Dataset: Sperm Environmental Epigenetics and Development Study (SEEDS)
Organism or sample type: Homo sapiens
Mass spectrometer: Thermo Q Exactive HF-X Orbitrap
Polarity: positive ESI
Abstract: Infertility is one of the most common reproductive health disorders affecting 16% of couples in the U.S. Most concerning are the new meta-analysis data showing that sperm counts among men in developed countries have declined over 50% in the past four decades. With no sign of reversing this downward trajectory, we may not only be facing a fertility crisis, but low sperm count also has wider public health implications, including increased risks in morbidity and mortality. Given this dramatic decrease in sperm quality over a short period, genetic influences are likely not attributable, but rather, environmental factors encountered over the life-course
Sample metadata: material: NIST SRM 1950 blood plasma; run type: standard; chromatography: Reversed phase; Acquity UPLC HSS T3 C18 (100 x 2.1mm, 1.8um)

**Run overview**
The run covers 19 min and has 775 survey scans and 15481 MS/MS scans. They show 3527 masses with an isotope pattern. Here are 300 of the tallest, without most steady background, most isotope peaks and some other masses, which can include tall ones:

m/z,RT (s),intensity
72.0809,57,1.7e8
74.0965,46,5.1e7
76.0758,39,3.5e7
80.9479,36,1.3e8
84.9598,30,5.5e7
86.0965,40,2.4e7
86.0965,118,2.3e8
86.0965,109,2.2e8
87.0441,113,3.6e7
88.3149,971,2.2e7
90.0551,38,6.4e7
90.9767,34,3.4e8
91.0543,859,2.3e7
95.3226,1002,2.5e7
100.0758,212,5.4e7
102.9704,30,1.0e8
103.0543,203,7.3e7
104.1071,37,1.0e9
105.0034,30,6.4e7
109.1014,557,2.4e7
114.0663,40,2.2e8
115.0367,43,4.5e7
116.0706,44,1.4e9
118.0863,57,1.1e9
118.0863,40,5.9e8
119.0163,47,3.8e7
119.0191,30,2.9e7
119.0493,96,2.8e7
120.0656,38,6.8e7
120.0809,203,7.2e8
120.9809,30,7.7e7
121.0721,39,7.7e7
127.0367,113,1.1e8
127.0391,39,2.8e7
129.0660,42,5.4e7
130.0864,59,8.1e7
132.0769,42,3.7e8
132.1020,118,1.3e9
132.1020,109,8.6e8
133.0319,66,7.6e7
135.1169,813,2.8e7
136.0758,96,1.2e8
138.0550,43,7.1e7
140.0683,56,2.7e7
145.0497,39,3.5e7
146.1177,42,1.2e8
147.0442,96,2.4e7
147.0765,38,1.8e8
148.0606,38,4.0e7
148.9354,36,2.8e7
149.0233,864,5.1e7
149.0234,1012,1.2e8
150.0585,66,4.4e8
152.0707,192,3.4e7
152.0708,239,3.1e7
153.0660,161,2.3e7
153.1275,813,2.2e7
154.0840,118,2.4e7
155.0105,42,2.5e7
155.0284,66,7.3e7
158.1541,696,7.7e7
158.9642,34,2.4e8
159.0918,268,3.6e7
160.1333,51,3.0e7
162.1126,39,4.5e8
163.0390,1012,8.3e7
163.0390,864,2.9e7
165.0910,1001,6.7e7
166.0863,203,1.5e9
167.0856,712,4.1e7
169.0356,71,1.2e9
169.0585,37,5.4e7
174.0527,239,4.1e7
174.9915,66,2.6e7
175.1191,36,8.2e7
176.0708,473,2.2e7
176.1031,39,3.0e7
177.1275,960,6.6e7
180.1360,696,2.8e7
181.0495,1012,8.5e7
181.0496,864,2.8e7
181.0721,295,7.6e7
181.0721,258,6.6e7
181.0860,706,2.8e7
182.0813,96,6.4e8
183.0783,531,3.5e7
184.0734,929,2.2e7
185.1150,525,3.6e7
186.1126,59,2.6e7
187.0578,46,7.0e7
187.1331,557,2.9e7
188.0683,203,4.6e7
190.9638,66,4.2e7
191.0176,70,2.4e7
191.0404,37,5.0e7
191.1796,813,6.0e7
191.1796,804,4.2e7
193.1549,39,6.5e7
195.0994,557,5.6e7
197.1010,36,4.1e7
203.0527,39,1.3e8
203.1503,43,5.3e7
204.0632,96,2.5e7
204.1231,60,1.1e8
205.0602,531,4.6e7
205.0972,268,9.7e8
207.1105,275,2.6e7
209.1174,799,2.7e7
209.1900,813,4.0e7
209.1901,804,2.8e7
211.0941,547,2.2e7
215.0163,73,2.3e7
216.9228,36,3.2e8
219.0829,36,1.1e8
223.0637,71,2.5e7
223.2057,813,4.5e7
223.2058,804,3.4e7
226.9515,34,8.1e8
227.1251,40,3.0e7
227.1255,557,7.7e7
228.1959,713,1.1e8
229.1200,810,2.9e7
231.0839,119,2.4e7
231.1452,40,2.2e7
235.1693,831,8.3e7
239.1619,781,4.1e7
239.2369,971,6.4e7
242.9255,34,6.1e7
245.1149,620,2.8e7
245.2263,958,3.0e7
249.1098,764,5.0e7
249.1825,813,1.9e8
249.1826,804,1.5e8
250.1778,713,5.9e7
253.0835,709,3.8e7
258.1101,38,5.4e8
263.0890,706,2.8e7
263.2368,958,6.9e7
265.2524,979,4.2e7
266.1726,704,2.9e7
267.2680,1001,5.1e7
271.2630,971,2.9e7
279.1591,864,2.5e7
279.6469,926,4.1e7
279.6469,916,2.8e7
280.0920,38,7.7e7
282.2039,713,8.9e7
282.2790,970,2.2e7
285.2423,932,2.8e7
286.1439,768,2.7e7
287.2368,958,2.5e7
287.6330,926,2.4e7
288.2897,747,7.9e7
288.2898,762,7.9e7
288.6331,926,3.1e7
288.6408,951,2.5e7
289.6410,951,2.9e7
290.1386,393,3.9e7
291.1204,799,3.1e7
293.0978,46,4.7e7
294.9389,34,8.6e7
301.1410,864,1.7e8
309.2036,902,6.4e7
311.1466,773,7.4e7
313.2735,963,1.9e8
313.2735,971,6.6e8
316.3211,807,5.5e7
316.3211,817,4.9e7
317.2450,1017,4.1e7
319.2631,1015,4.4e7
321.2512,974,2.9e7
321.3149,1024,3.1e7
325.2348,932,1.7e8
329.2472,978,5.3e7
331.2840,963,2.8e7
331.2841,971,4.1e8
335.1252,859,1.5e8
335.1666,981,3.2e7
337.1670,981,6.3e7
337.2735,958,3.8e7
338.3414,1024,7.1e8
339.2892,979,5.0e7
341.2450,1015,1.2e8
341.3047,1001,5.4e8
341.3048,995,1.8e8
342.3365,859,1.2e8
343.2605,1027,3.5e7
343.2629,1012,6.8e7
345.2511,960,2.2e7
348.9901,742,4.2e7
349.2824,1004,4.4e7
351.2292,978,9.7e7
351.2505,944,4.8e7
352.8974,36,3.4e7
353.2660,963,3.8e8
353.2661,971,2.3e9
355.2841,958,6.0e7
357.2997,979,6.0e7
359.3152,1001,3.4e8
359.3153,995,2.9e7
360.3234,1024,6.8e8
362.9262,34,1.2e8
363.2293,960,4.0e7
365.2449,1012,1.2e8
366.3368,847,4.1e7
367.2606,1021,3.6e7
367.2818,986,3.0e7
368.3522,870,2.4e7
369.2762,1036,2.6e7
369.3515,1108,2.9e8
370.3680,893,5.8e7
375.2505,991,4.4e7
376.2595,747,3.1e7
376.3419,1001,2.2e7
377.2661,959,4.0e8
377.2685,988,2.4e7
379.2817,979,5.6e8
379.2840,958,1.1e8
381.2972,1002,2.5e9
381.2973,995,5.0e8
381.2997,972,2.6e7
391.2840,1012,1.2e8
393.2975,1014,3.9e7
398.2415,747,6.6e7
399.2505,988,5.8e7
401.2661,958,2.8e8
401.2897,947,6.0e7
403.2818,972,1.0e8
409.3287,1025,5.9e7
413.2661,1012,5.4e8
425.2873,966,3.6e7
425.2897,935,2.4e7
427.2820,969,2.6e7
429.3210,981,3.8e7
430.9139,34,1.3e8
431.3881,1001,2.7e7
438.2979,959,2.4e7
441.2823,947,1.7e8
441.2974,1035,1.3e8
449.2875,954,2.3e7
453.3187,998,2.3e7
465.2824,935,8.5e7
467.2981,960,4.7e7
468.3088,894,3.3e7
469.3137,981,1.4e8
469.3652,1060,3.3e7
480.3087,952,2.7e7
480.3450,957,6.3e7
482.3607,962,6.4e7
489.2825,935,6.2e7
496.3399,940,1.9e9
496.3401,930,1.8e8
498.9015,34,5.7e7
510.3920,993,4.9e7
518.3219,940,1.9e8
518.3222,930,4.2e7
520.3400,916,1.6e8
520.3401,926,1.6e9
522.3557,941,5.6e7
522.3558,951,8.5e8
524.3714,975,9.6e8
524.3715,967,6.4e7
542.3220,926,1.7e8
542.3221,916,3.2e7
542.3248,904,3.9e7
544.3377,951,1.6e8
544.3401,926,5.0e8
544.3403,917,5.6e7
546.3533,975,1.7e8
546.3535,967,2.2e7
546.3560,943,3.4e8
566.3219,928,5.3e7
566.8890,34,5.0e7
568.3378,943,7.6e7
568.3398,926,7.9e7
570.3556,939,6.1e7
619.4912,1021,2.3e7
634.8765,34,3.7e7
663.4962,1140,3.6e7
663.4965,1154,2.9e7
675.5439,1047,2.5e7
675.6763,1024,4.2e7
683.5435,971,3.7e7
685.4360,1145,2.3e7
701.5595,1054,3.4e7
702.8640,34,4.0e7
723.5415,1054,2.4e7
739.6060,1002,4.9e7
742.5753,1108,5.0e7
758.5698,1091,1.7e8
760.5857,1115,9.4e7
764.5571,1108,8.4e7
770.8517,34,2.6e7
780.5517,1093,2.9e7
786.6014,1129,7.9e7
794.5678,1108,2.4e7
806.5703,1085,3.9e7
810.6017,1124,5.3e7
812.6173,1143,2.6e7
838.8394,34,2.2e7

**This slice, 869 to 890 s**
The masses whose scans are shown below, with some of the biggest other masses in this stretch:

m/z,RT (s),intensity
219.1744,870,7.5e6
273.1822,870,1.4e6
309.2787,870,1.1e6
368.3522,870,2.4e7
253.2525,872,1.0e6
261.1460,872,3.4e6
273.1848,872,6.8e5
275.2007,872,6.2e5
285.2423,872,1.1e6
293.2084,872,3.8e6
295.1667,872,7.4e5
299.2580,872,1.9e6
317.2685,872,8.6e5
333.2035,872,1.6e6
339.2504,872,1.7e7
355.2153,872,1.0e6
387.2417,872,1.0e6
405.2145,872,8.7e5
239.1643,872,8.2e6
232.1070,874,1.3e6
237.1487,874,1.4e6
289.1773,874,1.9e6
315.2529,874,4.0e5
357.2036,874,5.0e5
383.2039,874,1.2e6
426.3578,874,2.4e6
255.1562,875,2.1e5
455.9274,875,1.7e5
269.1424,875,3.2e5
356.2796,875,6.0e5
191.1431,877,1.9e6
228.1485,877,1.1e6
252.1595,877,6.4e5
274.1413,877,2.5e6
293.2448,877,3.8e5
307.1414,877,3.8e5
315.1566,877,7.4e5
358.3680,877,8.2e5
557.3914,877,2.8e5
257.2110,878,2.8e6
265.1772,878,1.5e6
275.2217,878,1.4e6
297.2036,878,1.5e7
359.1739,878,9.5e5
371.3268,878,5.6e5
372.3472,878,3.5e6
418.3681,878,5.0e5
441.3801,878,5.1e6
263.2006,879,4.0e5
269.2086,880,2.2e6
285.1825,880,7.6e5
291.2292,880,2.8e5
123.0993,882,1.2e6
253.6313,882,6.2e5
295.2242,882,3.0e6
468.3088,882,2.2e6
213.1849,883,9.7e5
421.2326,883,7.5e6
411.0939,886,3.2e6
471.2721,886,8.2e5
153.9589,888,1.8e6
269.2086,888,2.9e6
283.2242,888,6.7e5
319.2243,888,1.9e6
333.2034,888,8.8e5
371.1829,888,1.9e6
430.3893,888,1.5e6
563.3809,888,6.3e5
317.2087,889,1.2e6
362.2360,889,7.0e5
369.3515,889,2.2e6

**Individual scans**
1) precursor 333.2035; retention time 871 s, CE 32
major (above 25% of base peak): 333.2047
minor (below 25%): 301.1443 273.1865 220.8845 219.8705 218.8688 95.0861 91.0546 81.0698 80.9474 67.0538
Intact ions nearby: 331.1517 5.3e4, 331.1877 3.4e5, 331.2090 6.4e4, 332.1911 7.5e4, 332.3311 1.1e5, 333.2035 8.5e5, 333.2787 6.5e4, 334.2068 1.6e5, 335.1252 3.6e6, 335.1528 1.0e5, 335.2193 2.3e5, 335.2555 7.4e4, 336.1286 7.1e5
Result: Tentative composition C18H30NaO4+. This ion alone may not settle the call.

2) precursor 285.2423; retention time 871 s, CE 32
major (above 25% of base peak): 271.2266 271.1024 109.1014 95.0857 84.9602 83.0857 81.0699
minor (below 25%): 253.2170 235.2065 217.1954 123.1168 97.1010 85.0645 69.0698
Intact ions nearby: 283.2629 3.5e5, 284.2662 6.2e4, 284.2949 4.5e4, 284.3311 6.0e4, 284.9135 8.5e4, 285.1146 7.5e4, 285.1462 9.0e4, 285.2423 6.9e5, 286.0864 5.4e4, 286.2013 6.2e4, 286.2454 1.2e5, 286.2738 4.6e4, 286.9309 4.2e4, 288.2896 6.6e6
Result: Ion C17H33O3+, likely [M+H]+ of C17H32O3; structure open.
Chance of each structure for C17H32O3 [M+H]+:
- methyl 12-oxohexadecanoate, CCCCC(=O)CCCCCCCCCCC(=O)OC, p=0.10
- methyl 11-oxohexadecanoate, CCCCCC(=O)CCCCCCCCCC(=O)OC, p=0.03
- not listed, p=0.87
Peak assignments:
- 69.0698 = C5H9+
- 81.0699 = C6H9+
- 83.0857 = C6H11+
- 85.0645 = C5H9O+
- 95.0857 = C7H11+
- 97.1010 = C7H13+
- 109.1014 = C8H13+
- 123.1168 = C9H15+
- 217.1954 = C16H25+
- 235.2065 = C16H27O+
- 253.2170 = C16H29O2+ (loss of CH4O)
- 271.2266 = C16H31O3+ (loss of CH2)

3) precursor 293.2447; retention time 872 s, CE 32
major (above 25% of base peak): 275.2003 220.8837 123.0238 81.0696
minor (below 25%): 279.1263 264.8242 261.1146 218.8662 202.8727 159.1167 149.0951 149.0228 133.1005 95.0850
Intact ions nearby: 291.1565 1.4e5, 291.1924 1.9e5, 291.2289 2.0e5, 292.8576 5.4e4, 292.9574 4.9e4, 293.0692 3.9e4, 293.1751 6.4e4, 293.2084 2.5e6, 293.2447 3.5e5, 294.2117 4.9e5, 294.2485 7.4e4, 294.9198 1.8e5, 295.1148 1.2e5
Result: Likely inorganic or metal-containing ion. This scan alone may not settle the call. The spectrum may be mixed.

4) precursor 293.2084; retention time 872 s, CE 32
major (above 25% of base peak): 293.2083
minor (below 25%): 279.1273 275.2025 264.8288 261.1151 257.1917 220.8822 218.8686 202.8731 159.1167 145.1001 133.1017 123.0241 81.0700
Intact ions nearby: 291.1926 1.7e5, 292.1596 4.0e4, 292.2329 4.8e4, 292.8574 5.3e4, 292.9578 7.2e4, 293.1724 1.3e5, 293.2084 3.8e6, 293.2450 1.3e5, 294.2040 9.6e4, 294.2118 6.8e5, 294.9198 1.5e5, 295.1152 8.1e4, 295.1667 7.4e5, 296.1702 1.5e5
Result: Tentative composition C16H30NaO3+. This ion alone may not settle the call.

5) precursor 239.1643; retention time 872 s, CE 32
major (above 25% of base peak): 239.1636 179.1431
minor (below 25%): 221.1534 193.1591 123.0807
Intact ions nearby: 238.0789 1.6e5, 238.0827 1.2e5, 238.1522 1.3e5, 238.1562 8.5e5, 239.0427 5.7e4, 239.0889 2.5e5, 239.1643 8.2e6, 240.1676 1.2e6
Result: [M+H]+ of C14H22O3; a weak lead is 3,4-Dimethyl-5-pentyl-2-furanpropanoic acid, CCCCCc1oc(CCC(=O)O)c(C)c1C or something close to it.
Chance of each structure for C14H22O3 [M+H]+:
- 3,4-Dimethyl-5-pentyl-2-furanpropanoic acid, CCCCCc1oc(CCC(=O)O)c(C)c1C, p=0.43
- not listed, p=0.57
Peak assignments:
- 123.0807 = C8H11O+
- 179.1431 = C12H19O+ (loss of C2H4O2)
- 193.1591 = C13H21O+ (loss of CH2O2)
- 221.1534 = C14H21O2+ (loss of H2O)
- 239.1636 = C14H23O3+ precursor

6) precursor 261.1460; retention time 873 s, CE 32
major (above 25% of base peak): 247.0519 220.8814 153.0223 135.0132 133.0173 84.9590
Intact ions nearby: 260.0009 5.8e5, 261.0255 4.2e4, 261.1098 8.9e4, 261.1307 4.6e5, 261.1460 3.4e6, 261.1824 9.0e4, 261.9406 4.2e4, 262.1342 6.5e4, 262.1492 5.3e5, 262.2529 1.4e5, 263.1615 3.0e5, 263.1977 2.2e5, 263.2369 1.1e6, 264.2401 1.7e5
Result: Ion formula C14H22NaO3+; adduct and structure open. This ion alone may not settle the call.

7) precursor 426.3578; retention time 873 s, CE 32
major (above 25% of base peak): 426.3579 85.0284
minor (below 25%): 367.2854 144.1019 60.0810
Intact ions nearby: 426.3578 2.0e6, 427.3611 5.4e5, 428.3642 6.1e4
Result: Ion formula C25H48NO4+; adduct and structure open. Class: Fatty Acyls.
Peak assignments:
- 60.0810 = C3H10N+
- 85.0284 = C4H5O2+
- 144.1019 = C7H14NO2+
- 367.2854 = C22H39O4+ (loss of C3H9N)
- 426.3579 = C25H48NO4+ precursor

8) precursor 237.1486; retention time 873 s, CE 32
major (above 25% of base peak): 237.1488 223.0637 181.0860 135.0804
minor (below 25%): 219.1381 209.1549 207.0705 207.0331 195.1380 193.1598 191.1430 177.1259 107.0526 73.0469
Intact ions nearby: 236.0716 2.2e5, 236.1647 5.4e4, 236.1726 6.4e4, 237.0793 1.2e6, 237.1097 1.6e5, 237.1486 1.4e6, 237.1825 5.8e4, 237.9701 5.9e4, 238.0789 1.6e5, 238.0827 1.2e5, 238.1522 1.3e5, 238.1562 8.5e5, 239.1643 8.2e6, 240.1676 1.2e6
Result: Ion formula C14H21O3+; adduct and structure open.
Peak assignments:
- 135.0804 = C9H11O+
- 181.0860 = C10H13O3+ (loss of C4H8)
- 191.1430 = C13H19O+ (loss of CH2O2)
- 193.1598 = C13H21O+ (loss of CO2)
- 195.1380 = C12H19O2+ (loss of C2H2O)
- 219.1381 = C14H19O2+ (loss of H2O)
- 237.1488 = C14H21O3+ precursor

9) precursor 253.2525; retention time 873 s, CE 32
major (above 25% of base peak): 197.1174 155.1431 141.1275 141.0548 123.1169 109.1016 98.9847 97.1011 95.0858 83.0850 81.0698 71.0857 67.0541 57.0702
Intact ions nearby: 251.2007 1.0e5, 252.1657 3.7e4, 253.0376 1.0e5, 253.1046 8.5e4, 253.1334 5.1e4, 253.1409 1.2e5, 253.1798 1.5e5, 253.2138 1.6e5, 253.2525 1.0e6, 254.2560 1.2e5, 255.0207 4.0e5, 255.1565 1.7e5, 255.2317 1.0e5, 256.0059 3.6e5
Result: Tentative formulas, best first: C17H33O+ 0.80. If C17H33O+: assigned product ions: 155.1431 C10H19O+, 141.1275 C9H17O+, 123.1169 C9H15+, 109.1016 C8H13+, 97.1011 C7H13+, 95.0858 C7H11+, 83.0850 C6H11+, 81.0698 C6H9+, 71.0857 C5H11+, 67.0541 C5H7+, 57.0702 C4H9+. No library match.

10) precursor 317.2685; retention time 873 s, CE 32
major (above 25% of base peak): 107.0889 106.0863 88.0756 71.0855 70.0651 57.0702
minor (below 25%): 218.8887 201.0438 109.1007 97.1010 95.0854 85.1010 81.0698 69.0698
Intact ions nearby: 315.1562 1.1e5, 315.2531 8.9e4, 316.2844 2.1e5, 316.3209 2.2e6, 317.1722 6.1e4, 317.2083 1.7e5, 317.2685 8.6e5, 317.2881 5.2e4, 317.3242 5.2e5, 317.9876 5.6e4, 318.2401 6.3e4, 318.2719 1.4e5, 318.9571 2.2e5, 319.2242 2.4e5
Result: Low-mass fragments fit 106.0863 C4H12NO2+, 97.1010 C7H13+, 95.0854 C7H11+, 88.0756 C4H10NO+, 85.1010 C6H13+, 81.0698 C6H9+, 71.0855 C5H11+, 70.0651 C4H8N+, 69.0698 C5H9+, 57.0702 C4H9+. Often a marker: 70.0651 (proline immonium); isomers are possible. No confident formula. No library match.

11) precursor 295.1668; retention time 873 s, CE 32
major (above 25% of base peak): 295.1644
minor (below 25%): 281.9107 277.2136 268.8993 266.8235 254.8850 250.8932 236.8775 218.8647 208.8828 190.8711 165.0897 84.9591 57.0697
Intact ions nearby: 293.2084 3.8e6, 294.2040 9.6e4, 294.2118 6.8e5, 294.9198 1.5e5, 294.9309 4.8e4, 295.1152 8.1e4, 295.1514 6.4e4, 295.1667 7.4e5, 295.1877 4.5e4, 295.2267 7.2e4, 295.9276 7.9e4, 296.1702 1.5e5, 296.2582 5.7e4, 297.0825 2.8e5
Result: Low-mass fragments fit 57.0697 C4H9+. No confident formula. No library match.

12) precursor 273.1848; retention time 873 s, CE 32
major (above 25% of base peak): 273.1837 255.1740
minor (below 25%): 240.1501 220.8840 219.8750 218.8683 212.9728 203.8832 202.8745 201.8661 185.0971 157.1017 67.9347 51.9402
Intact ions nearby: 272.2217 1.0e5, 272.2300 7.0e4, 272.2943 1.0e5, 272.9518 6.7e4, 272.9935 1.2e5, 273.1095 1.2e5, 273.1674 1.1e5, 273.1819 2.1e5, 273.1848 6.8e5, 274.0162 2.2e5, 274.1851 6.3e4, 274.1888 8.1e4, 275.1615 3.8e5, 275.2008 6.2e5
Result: Tentatively Galaxolidone, CC1COC(=O)c2cc3c(cc21)C(C)(C)C(C)C3(C)C (C18H24O2, [M+H]+).
Chance of each structure for C18H24O2 [M+H]+:
- Galaxolidone, CC1COC(=O)c2cc3c(cc21)C(C)(C)C(C)C3(C)C, p=0.59
- CC(=O)c1cc2c(cc1C(C)=O)C(C)(C)CCC2(C)C, p=0.04
- not listed, p=0.37
Peak assignments:
- 157.1017 = C12H13+
- 185.0971 = C13H13O+ (loss of C5H12O)
- 240.1501 = C17H20O+•
- 255.1740 = C18H23O+ (loss of H2O)
- 273.1837 = C18H25O2+ precursor

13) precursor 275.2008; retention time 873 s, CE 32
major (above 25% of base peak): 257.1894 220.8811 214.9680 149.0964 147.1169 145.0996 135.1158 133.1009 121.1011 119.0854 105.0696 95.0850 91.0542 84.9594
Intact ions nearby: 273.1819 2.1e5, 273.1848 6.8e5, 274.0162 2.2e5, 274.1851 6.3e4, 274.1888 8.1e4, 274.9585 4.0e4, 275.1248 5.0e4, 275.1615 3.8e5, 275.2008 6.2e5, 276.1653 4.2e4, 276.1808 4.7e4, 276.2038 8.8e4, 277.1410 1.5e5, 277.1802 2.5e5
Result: Ion formula C18H27O2+; adduct and structure open.
Peak assignments:
- 91.0542 = C7H7+
- 95.0850 = C7H11+
- 105.0696 = C8H9+
- 119.0854 = C9H11+
- 121.1011 = C9H13+
- 133.1009 = C10H13+
- 147.1169 = C11H15+
- 149.0964 = C10H13O+
- 257.1894 = C18H25O+ (loss of H2O)

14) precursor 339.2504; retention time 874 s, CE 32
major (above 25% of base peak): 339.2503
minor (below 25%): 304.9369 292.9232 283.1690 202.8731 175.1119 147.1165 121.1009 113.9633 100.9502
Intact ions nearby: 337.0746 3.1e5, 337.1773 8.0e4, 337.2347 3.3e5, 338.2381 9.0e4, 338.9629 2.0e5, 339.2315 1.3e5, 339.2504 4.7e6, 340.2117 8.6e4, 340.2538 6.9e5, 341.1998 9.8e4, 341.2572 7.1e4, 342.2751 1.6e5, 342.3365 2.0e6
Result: Ion formula C18H36NaO4+; adduct and structure open. This ion alone may not settle the call.

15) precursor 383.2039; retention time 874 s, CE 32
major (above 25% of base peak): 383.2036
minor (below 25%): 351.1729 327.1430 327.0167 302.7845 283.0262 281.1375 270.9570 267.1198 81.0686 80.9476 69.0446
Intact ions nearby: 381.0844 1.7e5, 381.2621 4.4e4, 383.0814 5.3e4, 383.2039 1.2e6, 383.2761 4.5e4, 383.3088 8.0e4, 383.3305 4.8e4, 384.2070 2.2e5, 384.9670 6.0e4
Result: Ion formula C18H32NaO7+; adduct and structure open.

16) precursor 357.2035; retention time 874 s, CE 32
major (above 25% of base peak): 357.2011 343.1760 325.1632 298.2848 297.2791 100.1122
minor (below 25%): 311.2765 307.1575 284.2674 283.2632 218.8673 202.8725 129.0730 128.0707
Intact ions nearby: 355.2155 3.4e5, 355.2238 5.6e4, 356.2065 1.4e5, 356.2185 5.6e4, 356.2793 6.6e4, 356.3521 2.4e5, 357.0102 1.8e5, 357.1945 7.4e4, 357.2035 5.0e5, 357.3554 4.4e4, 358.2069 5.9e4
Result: Low-mass fragments fit 128.0707 C6H10NO2+, 100.1122 C6H14N+. No confident formula. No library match.

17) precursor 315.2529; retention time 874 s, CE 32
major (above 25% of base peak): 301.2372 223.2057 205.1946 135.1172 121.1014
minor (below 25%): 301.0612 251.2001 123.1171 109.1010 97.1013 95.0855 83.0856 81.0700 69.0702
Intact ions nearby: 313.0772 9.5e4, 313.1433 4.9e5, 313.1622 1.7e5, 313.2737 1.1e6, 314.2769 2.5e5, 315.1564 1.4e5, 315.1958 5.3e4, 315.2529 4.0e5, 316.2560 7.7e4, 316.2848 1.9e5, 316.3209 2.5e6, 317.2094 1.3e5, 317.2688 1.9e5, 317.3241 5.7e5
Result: Ion C18H35O4+, likely [M+H]+ of C18H34O4; structure open.
Peak assignments:
- 69.0702 = C5H9+
- 81.0700 = C6H9+
- 83.0856 = C6H11+
- 95.0855 = C7H11+
- 97.1013 = C7H13+
- 109.1010 = C8H13+
- 121.1014 = C9H13+
- 123.1171 = C9H15+
- 135.1172 = C10H15+
- 205.1946 = C15H25+
- 223.2057 = C15H27O+ (loss of C3H8O3)
- 251.2001 = C16H27O2+
- 301.2372 = C17H33O4+ (loss of CH2)

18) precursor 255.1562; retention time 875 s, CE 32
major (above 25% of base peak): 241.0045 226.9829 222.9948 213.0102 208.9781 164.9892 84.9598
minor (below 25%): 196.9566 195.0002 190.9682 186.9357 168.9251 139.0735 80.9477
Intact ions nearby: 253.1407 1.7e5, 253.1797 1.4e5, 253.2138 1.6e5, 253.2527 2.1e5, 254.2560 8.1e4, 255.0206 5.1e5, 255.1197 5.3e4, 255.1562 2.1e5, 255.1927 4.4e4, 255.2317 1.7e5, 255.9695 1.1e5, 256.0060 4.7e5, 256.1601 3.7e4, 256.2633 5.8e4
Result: No confident formula. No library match. The spectrum may be mixed.

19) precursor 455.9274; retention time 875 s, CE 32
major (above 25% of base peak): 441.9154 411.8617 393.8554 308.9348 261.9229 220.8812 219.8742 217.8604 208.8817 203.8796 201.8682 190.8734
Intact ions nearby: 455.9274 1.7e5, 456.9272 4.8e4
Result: Likely inorganic or metal-containing ion.

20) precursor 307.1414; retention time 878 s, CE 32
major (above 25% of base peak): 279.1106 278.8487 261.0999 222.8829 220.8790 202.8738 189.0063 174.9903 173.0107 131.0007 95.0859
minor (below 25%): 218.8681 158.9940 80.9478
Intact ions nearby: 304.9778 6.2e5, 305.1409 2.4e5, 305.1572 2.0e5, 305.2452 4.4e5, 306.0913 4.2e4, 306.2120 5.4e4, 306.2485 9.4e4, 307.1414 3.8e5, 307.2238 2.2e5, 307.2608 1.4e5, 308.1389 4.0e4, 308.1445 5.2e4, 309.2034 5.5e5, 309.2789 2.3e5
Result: Precursor loses C2H4 to 279.1106, C2H6O to 261.0999. Low-mass fragments fit 95.0859 C7H11+. No confident formula. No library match.

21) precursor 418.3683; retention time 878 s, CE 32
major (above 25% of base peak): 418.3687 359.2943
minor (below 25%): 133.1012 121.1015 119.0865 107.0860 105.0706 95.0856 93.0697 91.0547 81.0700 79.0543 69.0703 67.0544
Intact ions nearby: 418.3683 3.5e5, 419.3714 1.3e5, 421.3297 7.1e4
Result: Ion C27H48NO2+, likely [M]+ of C27H48NO2; structure open.
Peak assignments:
- 67.0544 = C5H7+
- 69.0703 = C5H9+
- 79.0543 = C6H7+
- 81.0700 = C6H9+
- 91.0547 = C7H7+
- 93.0697 = C7H9+
- 95.0856 = C7H11+
- 105.0706 = C8H9+
- 107.0860 = C8H11+
- 119.0865 = C9H11+
- 121.1015 = C9H13+
- 133.1012 = C10H13+
- 359.2943 = C24H39O2+ (loss of C3H9N)
- 418.3687 = C27H48NO2+ precursor

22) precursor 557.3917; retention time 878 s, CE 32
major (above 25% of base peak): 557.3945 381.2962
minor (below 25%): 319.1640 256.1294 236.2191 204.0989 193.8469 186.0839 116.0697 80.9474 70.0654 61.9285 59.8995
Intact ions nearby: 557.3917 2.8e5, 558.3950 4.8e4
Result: Tentative composition C26H58N2O8P+. This ion alone may not settle the call.

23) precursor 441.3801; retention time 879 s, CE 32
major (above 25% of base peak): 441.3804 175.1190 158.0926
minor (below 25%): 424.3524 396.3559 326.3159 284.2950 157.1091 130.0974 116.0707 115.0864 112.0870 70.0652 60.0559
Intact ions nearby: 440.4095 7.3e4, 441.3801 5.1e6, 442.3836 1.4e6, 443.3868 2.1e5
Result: Level 3: C24H48N4O3 | [M+H]+ | CCCCCCCCCCCCCCCCCC(=O)NC(CCCN=C(N)N)C(=O)O or isomer Chain isomers are possible.
Peak assignments:
- 70.0652 = C4H8N+
- 112.0870 = C5H10N3+
- 115.0864 = C5H11N2O+
- 116.0707 = C5H10NO2+
- 130.0974 = C5H12N3O+
- 157.1091 = C6H13N4O+
- 158.0926 = C6H12N3O2+
- 175.1190 = C6H15N4O2+
- 284.2950 = C18H38NO+
- 424.3524 = C24H46N3O3+ (loss of NH3)
- 441.3804 = C24H49N4O3+ precursor

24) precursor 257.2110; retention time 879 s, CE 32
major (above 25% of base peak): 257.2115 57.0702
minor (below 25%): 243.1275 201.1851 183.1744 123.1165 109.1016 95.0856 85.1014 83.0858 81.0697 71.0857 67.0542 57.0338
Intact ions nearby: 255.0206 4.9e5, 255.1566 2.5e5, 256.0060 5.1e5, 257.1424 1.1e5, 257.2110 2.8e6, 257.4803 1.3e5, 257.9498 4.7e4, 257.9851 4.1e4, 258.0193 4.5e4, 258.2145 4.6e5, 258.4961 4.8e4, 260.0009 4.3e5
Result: Ion formula C15H29O3+; adduct and structure open.
Peak assignments:
- 57.0338 = C3H5O+
- 57.0702 = C4H9+
- 67.0542 = C5H7+
- 71.0857 = C5H11+
- 81.0697 = C6H9+
- 83.0858 = C6H11+
- 85.1014 = C6H13+
- 95.0856 = C7H11+
- 109.1016 = C8H13+
- 123.1165 = C9H15+
- 183.1744 = C12H23O+ (loss of C3H6O2)
- 201.1851 = C12H25O2+ (loss of C3H4O)
- 257.2115 = C15H29O3+ precursor

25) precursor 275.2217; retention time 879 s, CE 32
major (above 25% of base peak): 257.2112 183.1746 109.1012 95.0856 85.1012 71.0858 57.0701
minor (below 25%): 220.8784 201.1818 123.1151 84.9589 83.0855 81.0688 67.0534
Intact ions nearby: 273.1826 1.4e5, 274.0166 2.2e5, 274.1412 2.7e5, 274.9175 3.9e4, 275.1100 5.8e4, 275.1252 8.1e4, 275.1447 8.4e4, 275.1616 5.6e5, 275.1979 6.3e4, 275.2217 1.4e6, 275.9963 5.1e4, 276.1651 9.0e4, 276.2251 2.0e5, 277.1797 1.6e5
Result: Lipid MG 12:0 (C15H30O4, [M+H]+); chains and positions are not fixed.
Peak assignments:
- 57.0701 = C4H9+
- 67.0534 = C5H7+
- 71.0858 = C5H11+
- 83.0855 = C6H11+
- 85.1012 = C6H13+
- 95.0856 = C7H11+
- 109.1012 = C8H13+
- 183.1746 = C12H23O+ (loss of C3H8O3)
- 257.2112 = C15H29O3+ (loss of H2O)

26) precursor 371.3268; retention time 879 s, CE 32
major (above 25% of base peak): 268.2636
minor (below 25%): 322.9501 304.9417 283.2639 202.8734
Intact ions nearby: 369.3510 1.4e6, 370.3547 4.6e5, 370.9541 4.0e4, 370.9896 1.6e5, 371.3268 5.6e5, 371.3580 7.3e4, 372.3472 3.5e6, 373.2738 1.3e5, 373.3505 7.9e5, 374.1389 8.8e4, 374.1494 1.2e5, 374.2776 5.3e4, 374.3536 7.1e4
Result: Ion formula C21H43N2O3+; adduct and structure open.
Peak assignments:
- 268.2636 = C17H34NO+
- 283.2639 = C18H35O2+ (loss of C3H8N2O)

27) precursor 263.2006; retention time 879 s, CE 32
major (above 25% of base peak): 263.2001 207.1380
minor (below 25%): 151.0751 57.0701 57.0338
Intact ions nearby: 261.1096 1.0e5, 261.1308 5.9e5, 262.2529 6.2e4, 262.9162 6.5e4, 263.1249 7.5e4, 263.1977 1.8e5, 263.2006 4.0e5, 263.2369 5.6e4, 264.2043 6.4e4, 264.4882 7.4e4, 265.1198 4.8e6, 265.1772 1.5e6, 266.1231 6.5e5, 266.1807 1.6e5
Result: Ion C17H27O2+, likely [M+H]+ of C17H26O2; structure open.
Chance of each structure for C17H26O2 [M+H]+:
- 1-(3,5-ditert-butyl-4-hydroxyphenyl)propan-1-one, CCC(=O)c1cc(C(C)(C)C)c(O)c(C(C)(C)C)c1, p=0.48
- not listed, p=0.52
Peak assignments:
- 57.0338 = C3H5O+
- 57.0701 = C4H9+
- 151.0751 = C9H11O2+
- 207.1380 = C13H19O2+ (loss of C4H8)
- 263.2001 = C17H27O2+ precursor

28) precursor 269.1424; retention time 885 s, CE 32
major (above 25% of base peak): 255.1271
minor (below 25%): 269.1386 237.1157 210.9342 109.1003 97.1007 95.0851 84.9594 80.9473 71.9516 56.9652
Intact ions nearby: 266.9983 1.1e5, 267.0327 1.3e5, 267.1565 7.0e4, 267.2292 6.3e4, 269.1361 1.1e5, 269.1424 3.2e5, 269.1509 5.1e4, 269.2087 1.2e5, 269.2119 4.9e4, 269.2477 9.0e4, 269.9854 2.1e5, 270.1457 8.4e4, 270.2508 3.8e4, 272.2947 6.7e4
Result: Low-mass fragments fit 95.0851 C7H11+. No confident formula. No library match. The spectrum may be mixed.

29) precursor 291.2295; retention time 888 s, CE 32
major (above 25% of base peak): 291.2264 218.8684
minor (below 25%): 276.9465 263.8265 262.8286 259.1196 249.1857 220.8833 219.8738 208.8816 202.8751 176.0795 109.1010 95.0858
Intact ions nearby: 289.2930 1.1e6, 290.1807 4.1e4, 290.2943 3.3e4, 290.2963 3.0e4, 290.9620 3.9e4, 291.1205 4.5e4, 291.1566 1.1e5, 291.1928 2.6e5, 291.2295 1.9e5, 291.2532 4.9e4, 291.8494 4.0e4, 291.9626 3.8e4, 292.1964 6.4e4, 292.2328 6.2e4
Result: Low-mass fragments fit 109.1010 C8H13+, 95.0858 C7H11+. No confident formula. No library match. The spectrum may be mixed.

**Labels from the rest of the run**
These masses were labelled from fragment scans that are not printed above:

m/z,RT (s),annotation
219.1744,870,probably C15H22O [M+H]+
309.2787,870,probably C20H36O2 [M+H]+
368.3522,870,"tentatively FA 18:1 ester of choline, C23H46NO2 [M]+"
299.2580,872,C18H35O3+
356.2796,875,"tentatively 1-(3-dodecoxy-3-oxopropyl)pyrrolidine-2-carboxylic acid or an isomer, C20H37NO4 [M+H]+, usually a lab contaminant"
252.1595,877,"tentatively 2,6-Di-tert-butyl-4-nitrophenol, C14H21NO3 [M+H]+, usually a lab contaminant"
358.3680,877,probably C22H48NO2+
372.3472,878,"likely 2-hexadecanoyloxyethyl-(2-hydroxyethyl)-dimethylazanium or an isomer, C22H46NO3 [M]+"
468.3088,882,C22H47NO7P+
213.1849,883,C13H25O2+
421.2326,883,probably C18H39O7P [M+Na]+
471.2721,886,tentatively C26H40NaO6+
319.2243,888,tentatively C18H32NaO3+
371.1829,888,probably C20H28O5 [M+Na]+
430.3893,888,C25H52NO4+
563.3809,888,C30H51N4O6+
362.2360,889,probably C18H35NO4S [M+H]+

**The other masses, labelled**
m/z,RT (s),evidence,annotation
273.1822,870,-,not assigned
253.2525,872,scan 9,not assigned
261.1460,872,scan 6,probably C14H22NaO3+
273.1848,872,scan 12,"tentatively Galaxolidone, C18H24O2 [M+H]+, usually a lab contaminant"
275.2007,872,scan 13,C18H27O2+
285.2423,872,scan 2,probably C17H32O3 [M+H]+
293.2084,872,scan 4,tentatively C16H30NaO3+
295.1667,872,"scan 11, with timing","probably [M+Na]+ of the molecule that gives 273.1848 (tentatively Galaxolidone), usually a lab contaminant"
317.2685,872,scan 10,not assigned
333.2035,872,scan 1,tentatively C18H30NaO4+
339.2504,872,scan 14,probably C18H36NaO4+
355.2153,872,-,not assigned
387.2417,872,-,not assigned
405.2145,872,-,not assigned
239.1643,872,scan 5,"tentatively 3,4-Dimethyl-5-pentyl-2-furanpropanoic acid or an isomer, C14H22O3 [M+H]+"
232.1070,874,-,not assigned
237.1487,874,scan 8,C14H21O3+
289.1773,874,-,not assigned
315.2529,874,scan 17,probably C18H34O4 [M+H]+
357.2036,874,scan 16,not assigned
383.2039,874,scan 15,probably C18H32NaO7+
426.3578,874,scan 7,C25H48NO4+
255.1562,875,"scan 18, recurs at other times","not assigned (perhaps background, or a peak's tail)"
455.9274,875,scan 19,probably an inorganic or metal-containing ion
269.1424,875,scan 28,not assigned
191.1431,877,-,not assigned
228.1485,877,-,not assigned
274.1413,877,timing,"probably [M+Na]+ of the molecule that gives 252.1595 (tentatively 2,6-Di-tert-butyl-4-nitrophenol), usually a lab contaminant"
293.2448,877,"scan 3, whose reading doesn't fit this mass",not assigned
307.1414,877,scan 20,not assigned
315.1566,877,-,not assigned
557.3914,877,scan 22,tentatively C26H58N2O8P+
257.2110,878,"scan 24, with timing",probably [M+H-H2O]+ of the molecule that gives 275.2217 (MG 12:0)
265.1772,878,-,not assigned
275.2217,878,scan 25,"MG 12:0, C15H30O4 [M+H]+"
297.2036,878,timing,probably [M+Na]+ of the molecule that gives 275.2217 (MG 12:0)
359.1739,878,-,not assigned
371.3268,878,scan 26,C21H43N2O3+
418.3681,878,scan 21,probably C27H48NO2 [M]+
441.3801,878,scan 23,"tentatively CCCCCCCCCCCCCCCCCC(=O)NC(CCCN=C(N)N)C(=O)O or an isomer, C24H48N4O3 [M+H]+"
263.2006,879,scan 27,probably C17H26O2 [M+H]+
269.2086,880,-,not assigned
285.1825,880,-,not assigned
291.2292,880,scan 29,not assigned
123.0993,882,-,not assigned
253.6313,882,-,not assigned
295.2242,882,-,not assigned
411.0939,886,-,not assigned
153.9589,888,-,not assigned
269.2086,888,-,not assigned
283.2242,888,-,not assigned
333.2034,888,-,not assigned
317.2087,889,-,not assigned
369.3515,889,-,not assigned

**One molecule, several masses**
- At 872 s, 2 masses probably come from one molecule, tentatively Galaxolidone (C18H24O2), usually a lab contaminant: 273.1848 [M+H]+ and 295.1667 [M+Na]+.
- At 877 s, 2 masses probably come from one molecule, tentatively 2,6-Di-tert-butyl-4-nitrophenol (C14H21NO3), usually a lab contaminant: 252.1595 [M+H]+ and 274.1413 [M+Na]+.
- At 878 s, 3 masses probably come from one molecule, MG 12:0 (C15H30O4): 275.2217 [M+H]+, 297.2036 [M+Na]+ and 257.2110 [M+H-H2O]+.